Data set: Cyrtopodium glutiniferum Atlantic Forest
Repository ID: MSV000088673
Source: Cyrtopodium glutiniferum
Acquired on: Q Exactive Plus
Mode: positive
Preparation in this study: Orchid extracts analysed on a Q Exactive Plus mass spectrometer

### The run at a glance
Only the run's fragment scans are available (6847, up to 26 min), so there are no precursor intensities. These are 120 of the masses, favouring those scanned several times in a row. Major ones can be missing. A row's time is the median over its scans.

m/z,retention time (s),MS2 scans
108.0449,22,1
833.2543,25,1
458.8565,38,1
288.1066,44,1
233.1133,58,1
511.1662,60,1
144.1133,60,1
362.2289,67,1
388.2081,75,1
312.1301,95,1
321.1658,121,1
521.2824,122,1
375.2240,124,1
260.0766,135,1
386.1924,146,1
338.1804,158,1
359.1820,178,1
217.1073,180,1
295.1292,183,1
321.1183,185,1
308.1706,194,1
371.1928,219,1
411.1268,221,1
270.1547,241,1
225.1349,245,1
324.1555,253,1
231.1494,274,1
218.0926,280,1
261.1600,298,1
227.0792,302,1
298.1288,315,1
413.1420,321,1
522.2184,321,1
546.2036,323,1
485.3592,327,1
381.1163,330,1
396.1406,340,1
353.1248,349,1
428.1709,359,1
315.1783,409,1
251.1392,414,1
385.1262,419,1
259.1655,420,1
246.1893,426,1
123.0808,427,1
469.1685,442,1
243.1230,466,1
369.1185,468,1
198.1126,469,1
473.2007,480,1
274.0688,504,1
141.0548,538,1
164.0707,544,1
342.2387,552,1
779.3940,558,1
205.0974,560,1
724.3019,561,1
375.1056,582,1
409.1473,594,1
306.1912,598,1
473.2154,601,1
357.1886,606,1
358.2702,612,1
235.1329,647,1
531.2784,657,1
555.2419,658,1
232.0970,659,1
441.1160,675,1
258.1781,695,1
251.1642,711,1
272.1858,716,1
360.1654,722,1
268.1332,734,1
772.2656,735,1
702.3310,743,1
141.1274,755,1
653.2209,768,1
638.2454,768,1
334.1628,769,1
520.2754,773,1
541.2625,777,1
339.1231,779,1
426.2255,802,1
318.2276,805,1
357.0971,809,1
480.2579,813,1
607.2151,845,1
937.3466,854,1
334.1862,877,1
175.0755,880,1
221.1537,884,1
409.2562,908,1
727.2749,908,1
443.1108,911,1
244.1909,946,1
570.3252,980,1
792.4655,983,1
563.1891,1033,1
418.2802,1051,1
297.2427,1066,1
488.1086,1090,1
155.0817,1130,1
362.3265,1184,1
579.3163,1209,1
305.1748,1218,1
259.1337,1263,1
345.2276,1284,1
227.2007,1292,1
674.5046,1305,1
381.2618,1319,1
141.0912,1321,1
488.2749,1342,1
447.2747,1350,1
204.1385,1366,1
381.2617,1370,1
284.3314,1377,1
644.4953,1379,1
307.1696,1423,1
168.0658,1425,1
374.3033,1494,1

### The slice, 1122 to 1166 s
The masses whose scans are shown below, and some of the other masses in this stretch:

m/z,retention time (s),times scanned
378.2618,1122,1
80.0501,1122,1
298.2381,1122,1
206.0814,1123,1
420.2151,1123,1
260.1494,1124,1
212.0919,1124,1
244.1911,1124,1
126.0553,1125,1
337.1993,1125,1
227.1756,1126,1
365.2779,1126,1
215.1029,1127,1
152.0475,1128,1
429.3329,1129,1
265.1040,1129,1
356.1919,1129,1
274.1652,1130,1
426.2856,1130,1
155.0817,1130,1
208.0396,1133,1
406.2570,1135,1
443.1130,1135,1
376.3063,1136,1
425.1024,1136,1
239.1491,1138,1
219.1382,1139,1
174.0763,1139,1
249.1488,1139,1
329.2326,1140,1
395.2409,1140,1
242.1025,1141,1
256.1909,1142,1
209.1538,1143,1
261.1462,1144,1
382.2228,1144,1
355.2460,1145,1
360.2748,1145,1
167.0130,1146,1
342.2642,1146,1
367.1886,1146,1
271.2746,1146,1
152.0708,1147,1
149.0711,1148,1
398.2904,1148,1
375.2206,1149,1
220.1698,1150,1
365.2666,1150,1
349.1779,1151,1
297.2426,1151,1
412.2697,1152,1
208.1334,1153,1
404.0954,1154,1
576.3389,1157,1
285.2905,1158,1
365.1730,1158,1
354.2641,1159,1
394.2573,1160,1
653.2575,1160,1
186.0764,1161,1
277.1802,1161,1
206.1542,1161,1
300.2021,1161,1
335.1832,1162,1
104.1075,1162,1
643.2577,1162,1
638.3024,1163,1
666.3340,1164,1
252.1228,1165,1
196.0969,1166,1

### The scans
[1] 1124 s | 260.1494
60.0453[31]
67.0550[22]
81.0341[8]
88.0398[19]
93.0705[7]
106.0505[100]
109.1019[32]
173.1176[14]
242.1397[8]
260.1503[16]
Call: C12H22NO5+; most likely C12H21NO5 as [M+H]+. No structure assigned. Estimated probability 0.97.
Assigned peaks:
  60.0453 C2H6NO+
  67.0550 C5H7+ (C7H15NO5 lost)
  81.0341 C5H5O+ (C7H17NO4 lost)
  88.0398 C3H6NO2+ (C9H16O3 lost)
  93.0705 C7H9+ (C5H13NO5 lost)
  106.0505 C3H8NO3+ (C9H14O2 lost)
  109.1019 C8H13+ (C4H9NO5 lost)
  173.1176 C9H17O3+ (C3H5NO2 lost)
  242.1397 C12H20NO4+ (H2O lost)
  260.1503 C12H22NO5+ precursor

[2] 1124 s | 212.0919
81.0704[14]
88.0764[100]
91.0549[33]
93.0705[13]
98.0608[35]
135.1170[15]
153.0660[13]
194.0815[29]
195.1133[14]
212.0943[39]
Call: Ion formula C10H14NO4+; adduct and structure open. Estimated probability 0.99.
Assigned peaks:
  81.0704 C6H9+ (C4H5NO4 lost)
  88.0764 C4H10NO+ (C6H4O3 lost)
  91.0549 C7H7+ (C3H7NO4 lost)
  93.0705 C7H9+ (C3H5NO4 lost)
  98.0608 C5H8NO+ (C5H6O3 lost)
  194.0815 C10H12NO3+ (H2O lost)
  212.0943 C10H14NO4+ precursor

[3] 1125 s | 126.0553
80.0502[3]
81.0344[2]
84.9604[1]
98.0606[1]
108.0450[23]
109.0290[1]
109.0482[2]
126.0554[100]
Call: Ion formula C6H8NO2+; adduct and structure open. Estimated probability 1.00.
Assigned peaks:
  80.0502 C5H6N+ (CH2O2 lost)
  81.0344 C5H5O+ (CH3NO lost)
  108.0450 C6H6NO+ (H2O lost)
  109.0290 C6H5O2+ (NH3 lost)
  126.0554 C6H8NO2+ precursor

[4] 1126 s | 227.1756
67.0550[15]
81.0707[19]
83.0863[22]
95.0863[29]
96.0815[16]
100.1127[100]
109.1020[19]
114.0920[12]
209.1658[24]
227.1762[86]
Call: Tentative composition C12H23N2O2+. Estimated probability 0.89.
Assigned peaks:
  67.0550 C5H7+ (C7H16N2O2 lost)
  81.0707 C6H9+ (C6H14N2O2 lost)
  83.0863 C6H11+ (C6H12N2O2 lost)
  95.0863 C7H11+ (C5H12N2O2 lost)
  96.0815 C6H10N+ (C6H13NO2 lost)
  100.1127 C6H14N+ (C6H9NO2 lost)
  109.1020 C8H13+ (C4H10N2O2 lost)
  114.0920 C6H12NO+ (C6H11NO lost)
  209.1658 C12H21N2O+ (H2O lost)
  227.1762 C12H23N2O2+ precursor

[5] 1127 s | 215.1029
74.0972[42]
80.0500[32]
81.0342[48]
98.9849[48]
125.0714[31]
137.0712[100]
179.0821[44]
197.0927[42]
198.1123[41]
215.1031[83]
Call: C9H15N2O4+; most likely C9H14N2O4 as [M+H]+. No structure assigned. Estimated probability 0.99. Likely class: Diazines.
Ranked candidates for C9H14N2O4 [M+H]+:
  7% 1-(5-methylpyrazin-2-yl)butane-1,2,3,4-tetrol, Cc1cnc(C(O)C(O)C(O)CO)cn1
  7% 1-(6-methylpyrazin-2-yl)butane-1,2,3,4-tetrol, Cc1cncc(C(O)C(O)C(O)CO)n1
  86% not listed
Assigned peaks:
  74.0972 C4H12N+ (C5H3NO4 lost)
  80.0500 C5H6N+ (C4H9NO4 lost)
  81.0342 C5H5O+ (C4H10N2O3 lost)
  125.0714 C6H9N2O+ (C3H6O3 lost)
  137.0712 C7H9N2O+ (C2H6O3 lost)
  179.0821 C9H11N2O2+ (2 H2O lost)
  197.0927 C9H13N2O3+ (H2O lost)
  215.1031 C9H15N2O4+ precursor

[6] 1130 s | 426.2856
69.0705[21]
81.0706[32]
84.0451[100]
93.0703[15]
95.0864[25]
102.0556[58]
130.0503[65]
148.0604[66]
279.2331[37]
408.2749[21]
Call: Small ions: 130.0503 C5H8NO3+, 102.0556 C4H8NO2+, 95.0864 C7H11+, 93.0703 C7H9+, 84.0451 C4H6NO+, 81.0706 C6H9+, 69.0705 C5H9+. No confident formula. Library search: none.

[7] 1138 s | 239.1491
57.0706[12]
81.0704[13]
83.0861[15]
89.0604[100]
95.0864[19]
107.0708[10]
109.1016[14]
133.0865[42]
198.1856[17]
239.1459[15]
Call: [M+H]+ of C10H22O6, probably pentaethylene glycol, OCCOCCOCCOCCOCCO. Estimated probability 0.75.
Ranked candidates for C10H22O6 [M+H]+:
  75% pentaethylene glycol, OCCOCCOCCOCCOCCO
  25% not listed
Assigned peaks:
  57.0706 C4H9+ (C6H14O6 lost)
  81.0704 C6H9+
  83.0861 C6H11+
  89.0604 C4H9O2+ from *CCOCCO
  95.0864 C7H11+
  107.0708 C4H11O3+ from *OCCOCCO
  109.1016 C8H13+
  133.0865 C6H13O3+ from *CCOCCOCCO

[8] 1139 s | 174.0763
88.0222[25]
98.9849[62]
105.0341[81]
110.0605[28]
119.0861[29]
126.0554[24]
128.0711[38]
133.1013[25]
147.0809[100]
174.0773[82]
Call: Tentative composition C7H12NO4+.

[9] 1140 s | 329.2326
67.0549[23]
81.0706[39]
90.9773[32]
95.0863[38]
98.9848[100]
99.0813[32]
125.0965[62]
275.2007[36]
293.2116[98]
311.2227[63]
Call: Ion formula C18H33O5+; adduct and structure open. Estimated probability 0.98.
Assigned peaks:
  67.0549 C5H7+
  81.0706 C6H9+
  95.0863 C7H11+
  99.0813 C6H11O+
  125.0965 C8H13O+
  275.2007 C18H27O2+ (3 H2O lost)
  293.2116 C18H29O3+ (2 H2O lost)
  311.2227 C18H31O4+ (H2O lost)

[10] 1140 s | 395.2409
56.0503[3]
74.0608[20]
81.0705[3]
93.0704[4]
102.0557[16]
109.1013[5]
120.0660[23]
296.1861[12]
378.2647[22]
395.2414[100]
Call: Small ions: 120.0660 C4H10NO3+, 109.1013 C8H13+, 102.0557 C4H8NO2+, 93.0704 C7H9+, 81.0705 C6H9+, 74.0608 C3H8NO+. No confident formula. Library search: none.

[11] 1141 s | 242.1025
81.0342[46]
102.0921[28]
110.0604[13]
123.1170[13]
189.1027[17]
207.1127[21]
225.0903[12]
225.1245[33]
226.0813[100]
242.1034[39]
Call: Mass differences fit C5H8O4 to 110.0604. Small ions: 110.0604 C6H8NO+, 102.0921 C5H12NO+, 81.0342 C5H5O+. No confident formula. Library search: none.

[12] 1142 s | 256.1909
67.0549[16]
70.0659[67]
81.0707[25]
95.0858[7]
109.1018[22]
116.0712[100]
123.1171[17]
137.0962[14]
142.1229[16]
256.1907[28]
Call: C14H26NO3+; most likely C14H25NO3 as [M+H]+. No structure assigned. Estimated probability 0.86. Likely class: Carboxylic acids and derivatives.
Assigned peaks:
  67.0549 C5H7+ (C9H19NO3 lost)
  70.0659 C4H8N+ (C10H18O3 lost)
  81.0707 C6H9+ (C8H17NO3 lost)
  95.0858 C7H11+ (C7H15NO3 lost)
  109.1018 C8H13+ (C6H13NO3 lost)
  116.0712 C5H10NO2+ (C9H16O lost)
  123.1171 C9H15+ (C5H11NO3 lost)
  137.0962 C9H13O+ (C5H13NO2 lost)
  142.1229 C8H16NO+ (C6H10O2 lost)
  256.1907 C14H26NO3+ precursor

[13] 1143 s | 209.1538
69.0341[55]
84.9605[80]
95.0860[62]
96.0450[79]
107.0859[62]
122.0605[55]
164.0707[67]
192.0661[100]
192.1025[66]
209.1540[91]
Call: Tentative composition C13H21O2+.

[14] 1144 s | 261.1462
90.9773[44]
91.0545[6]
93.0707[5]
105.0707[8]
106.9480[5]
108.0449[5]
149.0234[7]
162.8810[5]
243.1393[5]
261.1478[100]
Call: Ion formula C14H22NaO3+; adduct and structure open. Another ion of the same compound would help confirm this.

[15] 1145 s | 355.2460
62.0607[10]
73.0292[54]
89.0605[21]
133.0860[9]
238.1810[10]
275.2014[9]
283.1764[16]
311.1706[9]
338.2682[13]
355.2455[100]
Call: C18H36NaO5+; most likely C18H36O5 as [M+Na]+. No structure assigned. Estimated probability 0.84.
Assigned peaks:
  73.0292 C3H5O2+
  355.2455 C18H36NaO5+ precursor

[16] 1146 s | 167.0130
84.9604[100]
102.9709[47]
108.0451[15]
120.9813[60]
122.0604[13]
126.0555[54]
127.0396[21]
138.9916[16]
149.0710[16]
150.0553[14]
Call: Probably not a sample metabolite as such: calcium adduct ion, CaC5H7N2O2+. Estimated probability 0.65.

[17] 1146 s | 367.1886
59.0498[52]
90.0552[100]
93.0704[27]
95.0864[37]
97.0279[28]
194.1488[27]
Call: Tentative composition C18H32KO5+. Another ion of the same compound would help confirm this. Estimated probability 0.67.
Assigned peaks:
  59.0498 C3H7O+
  93.0704 C7H9+
  95.0864 C7H11+
  97.0279 C5H5O2+

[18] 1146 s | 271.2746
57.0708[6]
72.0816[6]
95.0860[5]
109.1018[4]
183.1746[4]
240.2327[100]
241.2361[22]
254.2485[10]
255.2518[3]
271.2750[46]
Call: [M+H]+ of C16H34N2O; a weak lead is N-[3-(methylamino)propyl]dodecanamide, CCCCCCCCCCCC(=O)NCCCNC or something close to it. Estimated probability 0.64.
Assigned peaks:
  57.0708 C4H9+
  72.0816 C4H10N+ (C12H25NO lost)
  95.0860 C7H11+
  109.1018 C8H13+
  183.1746 C12H23O+ (C4H12N2 lost)
  240.2327 C15H30NO+ (CH5N lost)
  254.2485 C16H32NO+ (NH3 lost)
  271.2750 C16H35N2O+ precursor

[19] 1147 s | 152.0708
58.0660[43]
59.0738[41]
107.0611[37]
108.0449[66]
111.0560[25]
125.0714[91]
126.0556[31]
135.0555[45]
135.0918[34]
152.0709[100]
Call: Ion formula C8H10NO2+; adduct and structure open.

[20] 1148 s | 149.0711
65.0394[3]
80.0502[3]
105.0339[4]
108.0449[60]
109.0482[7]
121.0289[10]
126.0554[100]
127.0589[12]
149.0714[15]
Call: Tentative composition C8H9N2O+. Some main peaks are unassigned, so the spectrum may be mixed.

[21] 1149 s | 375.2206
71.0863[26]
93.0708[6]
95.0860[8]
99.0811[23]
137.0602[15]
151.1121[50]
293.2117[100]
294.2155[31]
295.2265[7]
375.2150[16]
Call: Small ions: 151.1121 C10H15O+, 137.0602 C8H9O2+, 99.0811 C6H11O+, 95.0860 C7H11+. No confident formula. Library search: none.

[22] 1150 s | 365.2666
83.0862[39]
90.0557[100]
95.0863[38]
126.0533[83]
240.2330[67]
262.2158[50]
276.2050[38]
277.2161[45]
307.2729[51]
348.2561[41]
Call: Small ions: 95.0863 C7H11+, 90.0557 C3H8NO2+, 83.0862 C6H11+. No confident formula. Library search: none.

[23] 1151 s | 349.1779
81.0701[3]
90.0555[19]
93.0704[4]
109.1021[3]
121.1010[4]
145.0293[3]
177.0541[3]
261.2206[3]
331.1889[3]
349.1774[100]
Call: Tentative composition C18H30KO4+. This spectrum alone may not be enough to confirm it.

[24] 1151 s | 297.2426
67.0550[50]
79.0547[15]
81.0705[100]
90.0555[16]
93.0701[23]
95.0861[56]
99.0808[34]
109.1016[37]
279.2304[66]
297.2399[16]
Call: Small ions: 109.1016 C8H13+, 99.0808 C6H11O+, 95.0861 C7H11+, 93.0701 C7H9+, 90.0555 C3H8NO2+, 81.0705 C6H9+, 79.0547 C6H7+, 67.0550 C5H7+. No confident formula. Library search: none.

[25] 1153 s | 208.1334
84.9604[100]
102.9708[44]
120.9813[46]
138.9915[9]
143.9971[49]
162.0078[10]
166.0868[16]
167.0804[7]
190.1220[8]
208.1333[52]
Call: Tentative composition C12H18NO2+. This spectrum alone may not be enough to confirm it. Some main peaks are unassigned, so the spectrum may be mixed.

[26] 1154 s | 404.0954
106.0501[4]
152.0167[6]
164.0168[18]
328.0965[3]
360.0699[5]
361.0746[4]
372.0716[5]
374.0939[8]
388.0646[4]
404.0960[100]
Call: Tentative composition C23H18NO4S+. Estimated probability 0.56.
Assigned peaks:
  106.0501 C3H8NO3+
  152.0167 C7H6NOS+
  164.0168 C8H6NOS+
  360.0699 C21H14NO3S+ (C2H4O lost)
  388.0646 C22H14NO4S+ (CH4 lost)
  404.0960 C23H18NO4S+ precursor

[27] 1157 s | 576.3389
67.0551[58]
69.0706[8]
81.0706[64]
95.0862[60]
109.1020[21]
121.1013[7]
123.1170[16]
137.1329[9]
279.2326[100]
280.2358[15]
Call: Candidate ion formulas, none certain: C28H50NO11+, score 0.54. Under C28H50NO11+: assigned product ions: 279.2326 C18H31O2+, 137.1329 C10H17+, 123.1170 C9H15+, 121.1013 C9H13+, 109.1020 C8H13+, 95.0862 C7H11+, 81.0706 C6H9+, 69.0706 C5H9+, 67.0551 C5H7+. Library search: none.

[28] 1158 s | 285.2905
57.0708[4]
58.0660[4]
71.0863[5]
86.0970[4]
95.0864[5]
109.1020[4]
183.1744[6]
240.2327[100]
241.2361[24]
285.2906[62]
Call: [M+H]+ of C17H36N2O; probably N-[3-(Dimethylamino)propyl]dodecanamide, CCCCCCCCCCCC(=O)NCCCN(C)C or a near isomer. Estimated probability 0.89. Likely class: Fatty Acyls.
Assigned peaks:
  57.0708 C4H9+
  71.0863 C5H11+
  95.0864 C7H11+
  183.1744 C12H23O+ (C5H14N2 lost)
  240.2327 C15H30NO+ (C2H7N lost)
  285.2906 C17H37N2O+ precursor

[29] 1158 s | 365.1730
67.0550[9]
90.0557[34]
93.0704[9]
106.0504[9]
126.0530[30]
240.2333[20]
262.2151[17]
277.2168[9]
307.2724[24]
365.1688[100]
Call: Ion formula C18H30KO5+; adduct and structure open. Another ion of the same compound would help confirm this.

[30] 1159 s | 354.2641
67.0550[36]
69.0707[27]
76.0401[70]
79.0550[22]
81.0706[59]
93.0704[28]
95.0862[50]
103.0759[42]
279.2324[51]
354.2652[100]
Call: A weak lead: FA 18:2;O amide of glycine, C20H35NO4, [M+H]+. Estimated probability 0.69.
Assigned peaks:
  67.0550 C5H7+
  69.0707 C5H9+
  76.0401 C2H6NO2+
  79.0550 C6H7+
  81.0706 C6H9+
  93.0704 C7H9+
  95.0862 C7H11+
  103.0759 C5H11O2+
  279.2324 C18H31O2+ (C2H5NO2 lost)
  354.2652 C20H36NO4+ precursor

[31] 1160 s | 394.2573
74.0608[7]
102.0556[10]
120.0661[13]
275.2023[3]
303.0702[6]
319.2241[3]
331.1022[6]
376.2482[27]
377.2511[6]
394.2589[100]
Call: Mass differences fit H2O to 376.2482. Small ions: 120.0661 C4H10NO3+, 102.0556 C4H8NO2+, 74.0608 C3H8NO+. Candidate ion formulas, none certain: C20H37NNaO5+, score 0.16. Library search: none.

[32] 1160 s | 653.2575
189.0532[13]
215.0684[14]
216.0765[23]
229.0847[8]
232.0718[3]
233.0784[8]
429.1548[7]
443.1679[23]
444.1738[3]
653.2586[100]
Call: C33H42NaO12+; most likely C33H42O12 as [M+Na]+. No structure assigned. Estimated probability 0.97.
Assigned peaks:
  189.0532 C9H10NaO3+
  215.0684 C11H12NaO3+
  216.0765 C11H13NaO3+•
  229.0847 C12H14NaO3+
  232.0718 C11H13NaO4+•
  233.0784 C11H14NaO4+
  429.1548 C21H26NaO8+
  653.2586 C33H42NaO12+ precursor

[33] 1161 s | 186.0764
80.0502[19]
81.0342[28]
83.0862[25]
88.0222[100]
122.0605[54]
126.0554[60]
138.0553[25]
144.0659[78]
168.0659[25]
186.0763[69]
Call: Ion formula C8H12NO4+; adduct and structure open. Estimated probability 1.00.
Ranked candidates:
  22% N-Acetyl-D-Mannosamine, CC(=O)NC(C=O)C(O)C(O)C(O)CO as [M+H-2H2O]+
  6% 2-Acetamidoglucal, CC(=O)NC1=COC(CO)C(O)C1O as [M+H-H2O]+
  4% CC(=O)NC1C2OCC(O2)C(O)C1O as [M+H-H2O]+
  68% not listed
Assigned peaks:
  80.0502 C5H6N+ (C3H6O4 lost)
  81.0342 C5H5O+ (C3H7NO3 lost)
  83.0862 C6H11+ (C2HNO4 lost)
  122.0605 C7H8NO+ (CH2O2 + H2O lost)
  126.0554 C6H8NO2+ (C2H4O2 lost)
  138.0553 C7H8NO2+ (CH4O2 lost)
  144.0659 C6H10NO3+ (C2H2O lost)
  168.0659 C8H10NO3+ (H2O lost)
  186.0763 C8H12NO4+ precursor

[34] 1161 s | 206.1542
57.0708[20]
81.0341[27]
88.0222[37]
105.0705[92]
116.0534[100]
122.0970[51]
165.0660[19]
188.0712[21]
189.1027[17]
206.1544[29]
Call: C13H20NO+; most likely C13H19NO as [M+H]+. No structure assigned.

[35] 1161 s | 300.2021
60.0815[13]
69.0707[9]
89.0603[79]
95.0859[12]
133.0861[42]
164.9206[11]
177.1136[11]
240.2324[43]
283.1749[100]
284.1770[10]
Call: Ion formula C12H30NO7+; adduct and structure open.

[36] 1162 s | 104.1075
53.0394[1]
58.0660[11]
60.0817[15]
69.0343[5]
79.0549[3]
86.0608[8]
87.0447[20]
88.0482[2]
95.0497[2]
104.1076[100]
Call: Ion formula C5H14NO+; adduct and structure open.

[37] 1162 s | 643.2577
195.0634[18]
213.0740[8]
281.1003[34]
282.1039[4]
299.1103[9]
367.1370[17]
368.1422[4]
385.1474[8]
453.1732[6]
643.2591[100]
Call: [M+Na]+ of C28H44O15, probably CC(O)CC(=O)OC(C)CC(=O)OC(C)CC(=O)OC(C)CC(=O)OC(C)CC(=O)OC(C)CC(=O)OC(C)CC(=O)O. Estimated probability 0.80. Likely class: Carboxylic acids and derivatives.
Ranked candidates for C28H44O15 [M+Na]+:
  80% CC(O)CC(=O)OC(C)CC(=O)OC(C)CC(=O)OC(C)CC(=O)OC(C)CC(=O)OC(C)CC(=O)OC(C)CC(=O)O
  20% not listed
Assigned peaks:
  195.0634 C8H12NaO4+
  213.0740 C8H14NaO5+
  281.1003 C12H18NaO6+
  367.1370 C16H24NaO8+
  643.2591 C28H44NaO15+ precursor

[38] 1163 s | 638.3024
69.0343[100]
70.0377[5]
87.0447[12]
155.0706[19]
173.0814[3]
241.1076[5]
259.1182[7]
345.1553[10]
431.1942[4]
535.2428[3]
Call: Comes out with scan 37, and together they fit one molecule, C28H44O15, as [M+Na]+ there and [M+NH4]+ here. [M+NH4]+ of C28H44O15, probably CC(O)CC(=O)OC(C)CC(=O)OC(C)CC(=O)OC(C)CC(=O)OC(C)CC(=O)OC(C)CC(=O)OC(C)CC(=O)O. Estimated probability 0.77. Likely class: Carboxylic acids and derivatives.
Ranked candidates for C28H44O15 [M+NH4]+:
  77% CC(O)CC(=O)OC(C)CC(=O)OC(C)CC(=O)OC(C)CC(=O)OC(C)CC(=O)OC(C)CC(=O)OC(C)CC(=O)O
  23% not listed
Assigned peaks:
  69.0343 C4H5O+
  87.0447 C4H7O2+
  155.0706 C8H11O3+
  241.1076 C12H17O5+
  259.1182 C12H19O6+
  345.1553 C16H25O8+

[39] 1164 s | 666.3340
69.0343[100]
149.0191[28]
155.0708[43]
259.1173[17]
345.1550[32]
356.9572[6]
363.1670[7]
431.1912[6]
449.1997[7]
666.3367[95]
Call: C30H52NO15+; most likely C30H48O15 as [M+NH4]+. No structure assigned. Estimated probability 0.90. Likely class: Carboxylic acids and derivatives.
Ranked candidates for C30H48O15 [M+NH4]+:
  22% CCOC(=O)CC(C)OC(=O)CC(C)OC(=O)CC(C)OC(=O)CC(C)OC(=O)CC(C)OC(=O)CC(C)OC(=O)CC(C)O (in silico)
  78% not listed
Assigned peaks:
  69.0343 C4H5O+
  155.0708 C8H11O3+
  345.1550 C16H25O8+
  363.1670 C16H27O9+
  666.3367 C30H52NO15+ precursor

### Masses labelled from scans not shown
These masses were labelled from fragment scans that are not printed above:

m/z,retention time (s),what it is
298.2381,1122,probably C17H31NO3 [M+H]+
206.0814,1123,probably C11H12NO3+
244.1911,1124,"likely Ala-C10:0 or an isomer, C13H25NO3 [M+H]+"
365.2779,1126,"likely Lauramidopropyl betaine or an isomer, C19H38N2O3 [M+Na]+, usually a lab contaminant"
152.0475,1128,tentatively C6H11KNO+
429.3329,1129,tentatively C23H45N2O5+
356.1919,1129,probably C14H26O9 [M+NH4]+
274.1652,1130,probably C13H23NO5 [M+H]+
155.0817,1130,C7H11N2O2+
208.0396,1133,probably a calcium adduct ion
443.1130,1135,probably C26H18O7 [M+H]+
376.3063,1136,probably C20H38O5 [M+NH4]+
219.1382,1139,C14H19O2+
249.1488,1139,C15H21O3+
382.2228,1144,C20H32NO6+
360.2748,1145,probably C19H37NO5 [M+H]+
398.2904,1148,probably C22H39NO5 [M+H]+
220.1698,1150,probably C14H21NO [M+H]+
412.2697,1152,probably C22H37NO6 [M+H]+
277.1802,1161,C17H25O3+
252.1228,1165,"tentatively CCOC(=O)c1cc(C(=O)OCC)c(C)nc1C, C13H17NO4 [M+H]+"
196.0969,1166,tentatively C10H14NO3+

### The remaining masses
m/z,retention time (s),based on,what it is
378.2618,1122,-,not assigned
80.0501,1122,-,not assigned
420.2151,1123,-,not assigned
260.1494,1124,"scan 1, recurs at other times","probably C12H21NO5 [M+H]+ (perhaps background, or a peak's tail)"
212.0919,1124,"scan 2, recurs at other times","C10H14NO4+ (perhaps background, or a peak's tail)"
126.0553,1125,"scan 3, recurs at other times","C6H8NO2+ (perhaps background, or a peak's tail)"
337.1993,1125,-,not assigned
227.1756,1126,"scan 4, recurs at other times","tentatively C12H23N2O2+ (perhaps background, or a peak's tail)"
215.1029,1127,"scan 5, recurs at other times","probably C9H14N2O4 [M+H]+ (perhaps background, or a peak's tail)"
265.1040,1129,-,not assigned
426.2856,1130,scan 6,not assigned
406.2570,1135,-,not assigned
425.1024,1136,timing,probably [M+H-H2O]+ of the molecule that gives 443.1130 (C26H18O7)
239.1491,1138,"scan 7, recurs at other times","likely pentaethylene glycol, C10H22O6 [M+H]+, usually a lab contaminant (perhaps background, or a peak's tail)"
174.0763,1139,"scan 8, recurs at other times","tentatively C7H12NO4+ (perhaps background, or a peak's tail)"
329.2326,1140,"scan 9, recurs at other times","C18H33O5+ (perhaps background, or a peak's tail)"
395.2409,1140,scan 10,not assigned
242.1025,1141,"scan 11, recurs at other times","not assigned (perhaps background, or a peak's tail)"
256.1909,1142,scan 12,probably C14H25NO3 [M+H]+
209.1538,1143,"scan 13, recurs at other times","tentatively C13H21O2+ (perhaps background, or a peak's tail)"
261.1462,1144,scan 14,probably C14H22NaO3+
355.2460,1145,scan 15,probably C18H36O5 [M+Na]+
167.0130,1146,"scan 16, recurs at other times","probably a calcium adduct ion (perhaps background, or a peak's tail)"
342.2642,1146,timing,probably [M+H-H2O]+ of the molecule that gives 360.2748 (C19H37NO5)
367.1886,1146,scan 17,tentatively C18H32KO5+
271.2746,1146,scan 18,"tentatively N-[3-(methylamino)propyl]dodecanamide or an isomer, C16H34N2O [M+H]+, usually a lab contaminant"
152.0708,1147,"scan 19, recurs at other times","probably C8H10NO2+ (perhaps background, or a peak's tail)"
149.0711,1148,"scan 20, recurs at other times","tentatively C8H9N2O+ (the spectrum may be mixed) (perhaps background, or a peak's tail)"
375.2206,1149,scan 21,not assigned
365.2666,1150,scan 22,not assigned
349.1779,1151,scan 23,tentatively C18H30KO4+
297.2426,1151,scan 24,not assigned
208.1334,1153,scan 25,tentatively C12H18NO2+ (the spectrum may be mixed)
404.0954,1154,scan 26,tentatively C23H18NO4S+
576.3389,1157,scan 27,not assigned
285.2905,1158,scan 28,"likely N-[3-(Dimethylamino)propyl]dodecanamide or an isomer, C17H36N2O [M+H]+, usually a lab contaminant"
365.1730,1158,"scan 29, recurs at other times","probably C18H30KO5+ (perhaps background, or a peak's tail)"
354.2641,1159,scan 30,"tentatively FA 18:2;O amide of glycine, C20H35NO4 [M+H]+"
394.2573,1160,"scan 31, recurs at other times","not assigned (perhaps background, or a peak's tail)"
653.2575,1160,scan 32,probably C33H42O12 [M+Na]+
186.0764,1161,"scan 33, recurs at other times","C8H12NO4+ (perhaps background, or a peak's tail)"
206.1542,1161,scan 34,probably C13H19NO [M+H]+
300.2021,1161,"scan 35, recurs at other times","probably C12H30NO7+ (perhaps background, or a peak's tail)"
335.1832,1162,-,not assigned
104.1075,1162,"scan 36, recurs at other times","probably C5H14NO+ (perhaps background, or a peak's tail)"
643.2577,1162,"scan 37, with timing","probably [M+Na]+ of the molecule that gives 638.3024 (C28H44O15), usually a lab contaminant"
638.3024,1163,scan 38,"likely CC(O)CC(=O)OC(C)CC(=O)OC(C)CC(=O)OC(C)CC(=O)OC(C)CC(=O)OC(C)CC(=O)OC(C)CC(=O)O, C28H44O15 [M+NH4]+, usually a lab contaminant"
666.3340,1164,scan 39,probably C30H48O15 [M+NH4]+

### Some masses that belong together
- At 1135 s, 2 masses probably come from one molecule, C26H18O7: 443.1130 [M+H]+ and 425.1024 [M+H-H2O]+.
- At 1145 s, 2 masses probably come from one molecule, C19H37NO5: 360.2748 [M+H]+ and 342.2642 [M+H-H2O]+.
- At 1163 s, 2 masses probably come from one molecule, likely CC(O)CC(=O)OC(C)CC(=O)OC(C)CC(=O)OC(C)CC(=O)OC(C)CC(=O)OC(C)CC(=O)OC(C)CC(=O)O (C28H44O15), usually a lab contaminant: 638.3024 [M+NH4]+ and 643.2577 [M+Na]+.